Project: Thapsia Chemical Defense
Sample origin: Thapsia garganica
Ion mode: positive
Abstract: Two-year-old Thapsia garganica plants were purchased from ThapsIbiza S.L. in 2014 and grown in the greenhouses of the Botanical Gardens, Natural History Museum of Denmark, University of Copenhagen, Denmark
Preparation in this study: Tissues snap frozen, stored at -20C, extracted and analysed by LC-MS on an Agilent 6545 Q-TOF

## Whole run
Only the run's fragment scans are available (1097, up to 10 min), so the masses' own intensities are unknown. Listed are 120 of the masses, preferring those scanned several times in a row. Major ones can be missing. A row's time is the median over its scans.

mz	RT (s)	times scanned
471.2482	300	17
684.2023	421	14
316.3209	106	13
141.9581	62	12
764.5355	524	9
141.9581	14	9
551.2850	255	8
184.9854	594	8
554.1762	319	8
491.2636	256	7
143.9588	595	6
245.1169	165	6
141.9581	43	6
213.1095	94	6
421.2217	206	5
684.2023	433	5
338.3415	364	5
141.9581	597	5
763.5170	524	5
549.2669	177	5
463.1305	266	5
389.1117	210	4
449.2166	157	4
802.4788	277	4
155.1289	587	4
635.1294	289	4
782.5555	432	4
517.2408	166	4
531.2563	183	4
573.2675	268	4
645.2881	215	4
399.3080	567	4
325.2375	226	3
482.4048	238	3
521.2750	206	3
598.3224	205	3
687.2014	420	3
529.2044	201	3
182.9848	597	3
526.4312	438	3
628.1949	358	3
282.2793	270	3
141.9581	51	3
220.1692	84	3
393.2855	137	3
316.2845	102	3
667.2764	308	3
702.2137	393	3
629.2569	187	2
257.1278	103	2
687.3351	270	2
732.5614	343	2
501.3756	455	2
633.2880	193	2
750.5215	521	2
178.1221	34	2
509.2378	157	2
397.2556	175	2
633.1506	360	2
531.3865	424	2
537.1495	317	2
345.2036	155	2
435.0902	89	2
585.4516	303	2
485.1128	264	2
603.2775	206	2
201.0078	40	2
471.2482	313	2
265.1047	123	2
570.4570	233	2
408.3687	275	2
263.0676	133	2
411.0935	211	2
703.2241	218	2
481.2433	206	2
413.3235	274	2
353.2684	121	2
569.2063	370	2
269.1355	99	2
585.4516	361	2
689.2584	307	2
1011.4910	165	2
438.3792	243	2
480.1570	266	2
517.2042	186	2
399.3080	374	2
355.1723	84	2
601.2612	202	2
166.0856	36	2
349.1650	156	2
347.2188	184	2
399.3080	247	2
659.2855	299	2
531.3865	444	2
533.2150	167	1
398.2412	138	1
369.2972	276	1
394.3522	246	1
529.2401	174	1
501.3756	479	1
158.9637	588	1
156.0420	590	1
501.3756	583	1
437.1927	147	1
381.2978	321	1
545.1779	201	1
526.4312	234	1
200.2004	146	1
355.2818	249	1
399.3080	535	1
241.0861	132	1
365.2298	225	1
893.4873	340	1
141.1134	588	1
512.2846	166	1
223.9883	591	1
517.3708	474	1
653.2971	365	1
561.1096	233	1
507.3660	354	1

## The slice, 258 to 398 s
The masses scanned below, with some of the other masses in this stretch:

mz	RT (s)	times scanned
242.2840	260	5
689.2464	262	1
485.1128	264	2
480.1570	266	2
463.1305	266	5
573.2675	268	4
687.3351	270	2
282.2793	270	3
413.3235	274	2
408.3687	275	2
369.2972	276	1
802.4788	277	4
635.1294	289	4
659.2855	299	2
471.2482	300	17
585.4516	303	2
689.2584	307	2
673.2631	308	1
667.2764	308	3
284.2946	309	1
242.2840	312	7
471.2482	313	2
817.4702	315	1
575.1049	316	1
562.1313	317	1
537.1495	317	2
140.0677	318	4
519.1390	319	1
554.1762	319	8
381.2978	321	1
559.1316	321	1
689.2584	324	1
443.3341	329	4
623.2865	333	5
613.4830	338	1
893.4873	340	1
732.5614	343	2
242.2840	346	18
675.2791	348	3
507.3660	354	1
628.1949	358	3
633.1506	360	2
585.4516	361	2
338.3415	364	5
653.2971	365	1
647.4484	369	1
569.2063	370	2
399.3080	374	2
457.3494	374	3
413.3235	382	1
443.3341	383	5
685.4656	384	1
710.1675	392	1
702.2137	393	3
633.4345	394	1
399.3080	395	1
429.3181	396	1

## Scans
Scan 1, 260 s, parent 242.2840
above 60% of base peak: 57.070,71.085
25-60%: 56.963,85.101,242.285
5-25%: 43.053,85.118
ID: The ion is C16H36N+. (p = 1.00).
Annotated peaks: 43.053 = C3H7+ | 57.070 = C4H9+ | 71.085 = C5H11+ | 85.101 = C6H13+ | 242.285 = C16H36N+ precursor

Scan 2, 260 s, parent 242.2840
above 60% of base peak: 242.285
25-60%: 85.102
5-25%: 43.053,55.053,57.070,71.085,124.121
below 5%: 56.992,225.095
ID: The ion is C16H36N+. (p = 1.00).
Annotated peaks: 43.053 = C3H7+ | 55.053 = C4H7+ | 57.070 = C4H9+ | 71.085 = C5H11+ | 85.102 = C6H13+ | 242.285 = C16H36N+ precursor

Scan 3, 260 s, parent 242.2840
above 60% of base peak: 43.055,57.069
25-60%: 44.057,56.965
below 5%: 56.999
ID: The ion is C16H36N+. (p = 1.00).
Annotated peaks: 43.055 = C3H7+ | 57.069 = C4H9+

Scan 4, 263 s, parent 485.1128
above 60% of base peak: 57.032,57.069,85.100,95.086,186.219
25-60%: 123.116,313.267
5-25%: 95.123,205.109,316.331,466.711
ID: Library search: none. No formula scored well. Low-mass fragments fit 123.116 C9H15+, 95.086 C7H11+, 85.100 C6H13+, 57.069 C4H9+.

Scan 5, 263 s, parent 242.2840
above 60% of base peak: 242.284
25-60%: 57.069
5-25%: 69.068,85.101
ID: The ion is C16H36N+. (p = 1.00).
Annotated peaks: 57.069 = C4H9+ | 85.101 = C6H13+ | 242.284 = C16H36N+ precursor

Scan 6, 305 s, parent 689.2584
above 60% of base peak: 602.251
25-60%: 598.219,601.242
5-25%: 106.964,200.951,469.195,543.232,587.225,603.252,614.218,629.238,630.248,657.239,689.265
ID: C37H38N4NaO8+; most likely C37H38N4O8 as [M+Na]+. No structure assigned. This ion alone may not settle the call. (p = 0.90).
Annotated peaks: 614.218 = C36H33NNaO7+ (CH5N3O lost)

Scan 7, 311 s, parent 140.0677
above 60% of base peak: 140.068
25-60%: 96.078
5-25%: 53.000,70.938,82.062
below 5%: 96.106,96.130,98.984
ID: Tentative composition C5H11NNaO2+. (p = 0.84).
Chance of each structure for C5H11NO2 [M+Na]+: VALINE, CC(C)C(N)C(=O)O, p=7% | Diethylcarbamic acid, CCN(CC)C(=O)O, p=3% | none of these, p=90%
Annotated peaks: 53.000 = CH2NaO+ (C4H9NO lost) | 82.062 = C3H9NNa+ (C2H2O2 lost) | 96.078 = C4H11NNa+ (CO2 lost) | 140.068 = C5H11NNaO2+ precursor

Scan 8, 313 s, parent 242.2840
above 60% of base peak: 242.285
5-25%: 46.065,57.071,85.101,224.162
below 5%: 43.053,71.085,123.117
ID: The ion is C16H36N+.

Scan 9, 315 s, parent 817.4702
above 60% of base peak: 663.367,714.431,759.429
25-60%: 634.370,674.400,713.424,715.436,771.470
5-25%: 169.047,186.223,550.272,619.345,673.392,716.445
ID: Tentative composition C43H70NaO13+. This scan alone may not settle the call. (p = 0.81).
Annotated peaks: 169.047 = C6H10NaO4+

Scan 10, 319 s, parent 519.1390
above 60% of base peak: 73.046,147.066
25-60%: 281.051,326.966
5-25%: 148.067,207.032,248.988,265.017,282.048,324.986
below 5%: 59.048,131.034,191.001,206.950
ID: Reads as siloxane background ion. (p = 0.95)

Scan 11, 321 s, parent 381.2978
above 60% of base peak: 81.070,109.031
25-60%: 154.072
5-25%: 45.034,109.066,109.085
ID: The ion is C21H42NaO4+. This ion alone may not settle the call. Some main peaks are unassigned, so the spectrum may be mixed.

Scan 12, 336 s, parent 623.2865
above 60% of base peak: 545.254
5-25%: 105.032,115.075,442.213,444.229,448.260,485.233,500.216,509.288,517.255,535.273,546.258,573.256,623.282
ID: Tentative composition C36H39N4O6+. (p = 0.55).
Annotated peaks: 105.032 = C7H5O+ | 115.075 = C6H11O2+ | 500.216 = C29H30N3O5+ | 509.288 = C32H37N4O2+ | 535.273 = C33H35N4O3+ (C3H4O3 lost) | 545.254 = C34H33N4O3+ (C2H6O3 lost) | 623.282 = C36H39N4O6+ precursor

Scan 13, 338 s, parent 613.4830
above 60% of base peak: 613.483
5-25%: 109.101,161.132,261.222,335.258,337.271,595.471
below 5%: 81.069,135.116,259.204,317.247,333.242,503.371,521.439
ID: Tentative composition C39H65O5+.
Annotated peaks: 81.069 = C6H9+ | 109.101 = C8H13+ | 135.116 = C10H15+ | 161.132 = C12H17+ | 259.204 = C18H27O+ | 261.222 = C18H29O+ | 317.247 = C21H33O2+ | 333.242 = C21H33O3+ | 335.258 = C21H35O3+ | 337.271 = C21H37O3+ | 503.371 = C31H51O5+ | 595.471 = C39H63O4+ (H2O lost) | 613.483 = C39H65O5+ precursor

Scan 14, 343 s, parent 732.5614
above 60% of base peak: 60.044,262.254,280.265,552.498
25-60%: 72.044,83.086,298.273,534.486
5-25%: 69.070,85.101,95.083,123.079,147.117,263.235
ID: Probably HexCer 34:1;O4, C40H77NO10, as [M+H]+. (p = 0.75).
Annotated peaks: 60.044 = C2H6NO+ | 69.070 = C5H9+ | 72.044 = C3H6NO+ | 83.086 = C6H11+ | 85.101 = C6H13+ | 123.079 = C8H11O+ | 147.117 = C11H15+ | 262.254 = C18H32N+ | 263.235 = C18H31O+ | 298.273 = C18H36NO2+ | 534.486 = C34H64NO3+ | 552.498 = C34H66NO4+

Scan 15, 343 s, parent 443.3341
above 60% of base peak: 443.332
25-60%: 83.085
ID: Tentative composition C23H48NaO6+. This scan alone may not settle the call. (p = 0.86).
Chance of each structure for C23H48O6 [M+Na]+: 2-[2-[2-[2-(2-tridecoxyethoxy)ethoxy]ethoxy]ethoxy]ethanol, CCCCCCCCCCCCCOCCOCCOCCOCCOCCO, p=22% | CC(C)CCCCCCCCCCOCCOCCOCCOCCOCCO, p=5% | CC(C)CC(C)CCCC(C)CCOCCOCCOCCOCCOCCO, p=3% | none of these, p=70%
Annotated peaks: 83.085 = C6H11+ | 443.332 = C23H48NaO6+ precursor

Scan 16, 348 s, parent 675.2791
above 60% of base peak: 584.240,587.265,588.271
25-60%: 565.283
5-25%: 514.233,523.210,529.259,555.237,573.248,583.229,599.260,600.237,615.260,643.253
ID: C37H40N4NaO7+; most likely C37H40N4O7 as [M+Na]+. No structure assigned. This scan alone may not settle the call. (p = 0.80).
Chance of each structure for C37H40N4O7 [M+Na]+: C=Cc1c(C)c2cc3nc(c(C(=O)C(=O)OC)c4[nH]c(cc5nc(cc1[nH]2)C(C)=C5CC)c(C)c4C(=O)OC)C(CCC(=O)OC)C3C, p=25% | C=Cc1c(C)c2cc3nc(c4c5nc(cc6[nH]c(cc1[nH]2)c(C)c6CC)C(C)=C5C(=O)OC4(OC)C(=O)OC)C(CCC(=O)OC)C3C, p=11% | none of these, p=64%
Annotated peaks: 565.283 = C34H37N4O4+ | 600.237 = C36H35NNaO6+ (CH5N3O lost) | 643.253 = C36H36N4NaO6+ (CH4O lost)

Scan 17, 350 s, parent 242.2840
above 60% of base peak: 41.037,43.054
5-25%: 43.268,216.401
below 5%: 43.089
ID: The ion is C16H36N+. (p = 1.00).
Annotated peaks: 41.037 = C3H5+ | 43.054 = C3H7+

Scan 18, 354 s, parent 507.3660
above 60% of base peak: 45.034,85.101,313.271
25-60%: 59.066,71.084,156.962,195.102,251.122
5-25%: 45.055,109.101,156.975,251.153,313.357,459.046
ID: Tentative composition C28H52NaO6+.
Annotated peaks: 45.034 = C2H5O+ | 71.084 = C5H11+ | 85.101 = C6H13+ | 109.101 = C8H13+ | 156.975 = C3H2NaO6+ | 195.102 = C11H15O3+ | 313.271 = C19H37O3+

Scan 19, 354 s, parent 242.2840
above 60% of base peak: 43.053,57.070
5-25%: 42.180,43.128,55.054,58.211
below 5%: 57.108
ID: The ion is C16H36N+. (p = 1.00).
Annotated peaks: 43.053 = C3H7+ | 55.054 = C4H7+ | 57.070 = C4H9+

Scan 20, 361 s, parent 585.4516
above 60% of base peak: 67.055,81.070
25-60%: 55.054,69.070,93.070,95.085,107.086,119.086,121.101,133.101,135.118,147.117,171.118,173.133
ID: Tentative composition C37H61O5+. This scan alone may not settle the call. (p = 0.86).
Annotated peaks: 55.054 = C4H7+ | 67.055 = C5H7+ | 69.070 = C5H9+ | 81.070 = C6H9+ | 93.070 = C7H9+ | 95.085 = C7H11+ | 107.086 = C8H11+ | 119.086 = C9H11+ | 121.101 = C9H13+ | 133.101 = C10H13+ | 147.117 = C11H15+ | 173.133 = C13H17+

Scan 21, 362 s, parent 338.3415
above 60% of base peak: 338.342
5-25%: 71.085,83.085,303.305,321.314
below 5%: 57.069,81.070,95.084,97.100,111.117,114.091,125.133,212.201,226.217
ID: Tentatively the lipid FA 22:1 amide (C22H43NO, [M+H]+). (p = 0.51).
Annotated peaks: 57.069 = C4H9+ | 71.085 = C5H11+ | 81.070 = C6H9+ | 83.085 = C6H11+ | 95.084 = C7H11+ | 111.117 = C8H15+ | 114.091 = C6H12NO+ | 125.133 = C9H17+ | 212.201 = C13H26NO+ | 226.217 = C14H28NO+ | 303.305 = C22H39+ (H2O + NH3 lost) | 321.314 = C22H41O+ (NH3 lost) | 338.342 = C22H44NO+ precursor

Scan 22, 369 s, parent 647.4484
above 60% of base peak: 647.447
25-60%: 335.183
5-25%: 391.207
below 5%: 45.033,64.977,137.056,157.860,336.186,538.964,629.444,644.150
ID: C36H64NaO8+; most likely C36H64O8 as [M+Na]+. No structure assigned. This scan alone may not settle the call. (p = 0.72).
Annotated peaks: 45.033 = C2H5O+ | 137.056 = C6H10NaO2+ | 391.207 = C20H32NaO6+ | 647.447 = C36H64NaO8+ precursor

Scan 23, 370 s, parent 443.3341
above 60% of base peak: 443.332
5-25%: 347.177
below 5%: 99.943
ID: Tentative composition C23H48NaO6+. This scan alone may not settle the call.

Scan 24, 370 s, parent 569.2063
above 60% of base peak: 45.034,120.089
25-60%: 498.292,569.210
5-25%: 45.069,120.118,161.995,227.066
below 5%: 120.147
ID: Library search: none. No formula scored well. Low-mass fragments fit 45.069 C3H9+, 45.034 C2H5O+.

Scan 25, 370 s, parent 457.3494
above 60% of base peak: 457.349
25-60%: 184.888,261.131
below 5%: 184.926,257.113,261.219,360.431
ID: [M+Na]+ of C24H50O6; a weak lead is CCCCCCCCCCCCCCOCCOCCOCCOCCOCCO or something close to it. This scan alone may not settle the call. (p = 0.63).
Annotated peaks: 261.131 = C10H22NaO6+ | 457.349 = C24H50NaO6+ precursor

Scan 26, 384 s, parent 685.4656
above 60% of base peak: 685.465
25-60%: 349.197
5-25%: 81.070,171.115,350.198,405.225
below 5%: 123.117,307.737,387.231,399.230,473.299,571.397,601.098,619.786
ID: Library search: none. Candidate ion formulas, none certain: C39H66NaO8+, score 0.23. Low-mass fragments fit 123.117 C9H15+, 81.070 C6H9+.

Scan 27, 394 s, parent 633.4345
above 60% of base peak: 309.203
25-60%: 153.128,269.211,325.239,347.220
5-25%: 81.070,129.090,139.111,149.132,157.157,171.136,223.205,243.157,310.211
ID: Tentative composition C35H62NaO8+. This ion alone may not settle the call. (p = 0.59).
Annotated peaks: 81.070 = C6H9+ | 129.090 = C7H13O2+ | 139.111 = C9H15O+ | 149.132 = C11H17+ | 153.128 = C10H17O+ | 171.136 = C10H19O2+ | 223.205 = C15H27O+ | 243.157 = C11H24NaO4+ | 269.211 = C16H29O3+ | 309.203 = C16H30NaO4+ | 325.239 = C19H33O4+

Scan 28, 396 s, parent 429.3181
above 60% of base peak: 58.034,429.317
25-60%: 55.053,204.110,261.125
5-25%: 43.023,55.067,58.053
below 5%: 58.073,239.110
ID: Tentative composition C22H46NaO6+. This scan alone may not settle the call.

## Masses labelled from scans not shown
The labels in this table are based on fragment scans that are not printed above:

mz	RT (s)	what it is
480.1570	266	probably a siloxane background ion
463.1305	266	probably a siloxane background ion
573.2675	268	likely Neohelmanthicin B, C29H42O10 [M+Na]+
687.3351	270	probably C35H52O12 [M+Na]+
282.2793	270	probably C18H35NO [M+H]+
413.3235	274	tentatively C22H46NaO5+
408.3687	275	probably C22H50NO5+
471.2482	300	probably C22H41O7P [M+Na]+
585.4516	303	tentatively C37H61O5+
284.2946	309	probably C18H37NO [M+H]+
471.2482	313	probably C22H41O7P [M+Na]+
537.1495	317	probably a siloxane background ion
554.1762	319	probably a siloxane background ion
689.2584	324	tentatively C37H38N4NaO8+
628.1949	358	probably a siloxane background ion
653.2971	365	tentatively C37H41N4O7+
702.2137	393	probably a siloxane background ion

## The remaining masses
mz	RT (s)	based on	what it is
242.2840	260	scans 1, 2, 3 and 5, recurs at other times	C16H36N+ (perhaps background, or a peak's tail)
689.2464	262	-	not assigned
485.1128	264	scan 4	not assigned
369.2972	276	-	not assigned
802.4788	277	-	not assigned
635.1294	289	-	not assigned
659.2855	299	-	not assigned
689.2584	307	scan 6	probably C37H38N4O8 [M+Na]+
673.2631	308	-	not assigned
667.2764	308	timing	probably [M+H]+ of the molecule that gives 689.2584 (C37H38N4O8)
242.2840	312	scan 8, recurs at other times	probably C16H36N+ (perhaps background, or a peak's tail)
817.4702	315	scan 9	tentatively C43H70NaO13+
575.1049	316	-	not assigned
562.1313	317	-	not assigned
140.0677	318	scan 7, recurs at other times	tentatively C5H11NNaO2+ (perhaps background, or a peak's tail)
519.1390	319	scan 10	probably a siloxane background ion
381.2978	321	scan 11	probably C21H42NaO4+ (the spectrum may be mixed)
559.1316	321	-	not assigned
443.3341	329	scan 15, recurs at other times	tentatively C23H48NaO6+ (perhaps background, or a peak's tail)
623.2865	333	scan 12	tentatively C36H39N4O6+
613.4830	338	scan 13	tentatively C39H65O5+
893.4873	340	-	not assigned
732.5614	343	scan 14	likely HexCer 34:1;O4, C40H77NO10 [M+H]+
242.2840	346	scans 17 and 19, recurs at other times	C16H36N+ (perhaps background, or a peak's tail)
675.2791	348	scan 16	probably C37H40N4O7 [M+Na]+
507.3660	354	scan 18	tentatively C28H52NaO6+
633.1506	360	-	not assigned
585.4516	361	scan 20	tentatively C37H61O5+
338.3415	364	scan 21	tentatively FA 22:1 amide, C22H43NO [M+H]+, usually a lab contaminant
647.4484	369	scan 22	probably C36H64O8 [M+Na]+
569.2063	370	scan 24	not assigned
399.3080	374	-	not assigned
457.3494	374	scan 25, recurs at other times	tentatively CCCCCCCCCCCCCCOCCOCCOCCOCCOCCO or an isomer, C24H50O6 [M+Na]+, usually a lab contaminant (perhaps background, or a peak's tail)
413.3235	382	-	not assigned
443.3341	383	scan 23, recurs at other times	tentatively C23H48NaO6+ (perhaps background, or a peak's tail)
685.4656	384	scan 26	not assigned
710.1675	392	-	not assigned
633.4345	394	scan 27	tentatively C35H62NaO8+
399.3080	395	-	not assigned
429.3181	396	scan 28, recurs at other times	tentatively C22H46NaO6+ (perhaps background, or a peak's tail)

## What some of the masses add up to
- At 307 s, 2 masses probably come from one molecule, C37H38N4O8: 689.2584 [M+Na]+ and 667.2764 [M+H]+.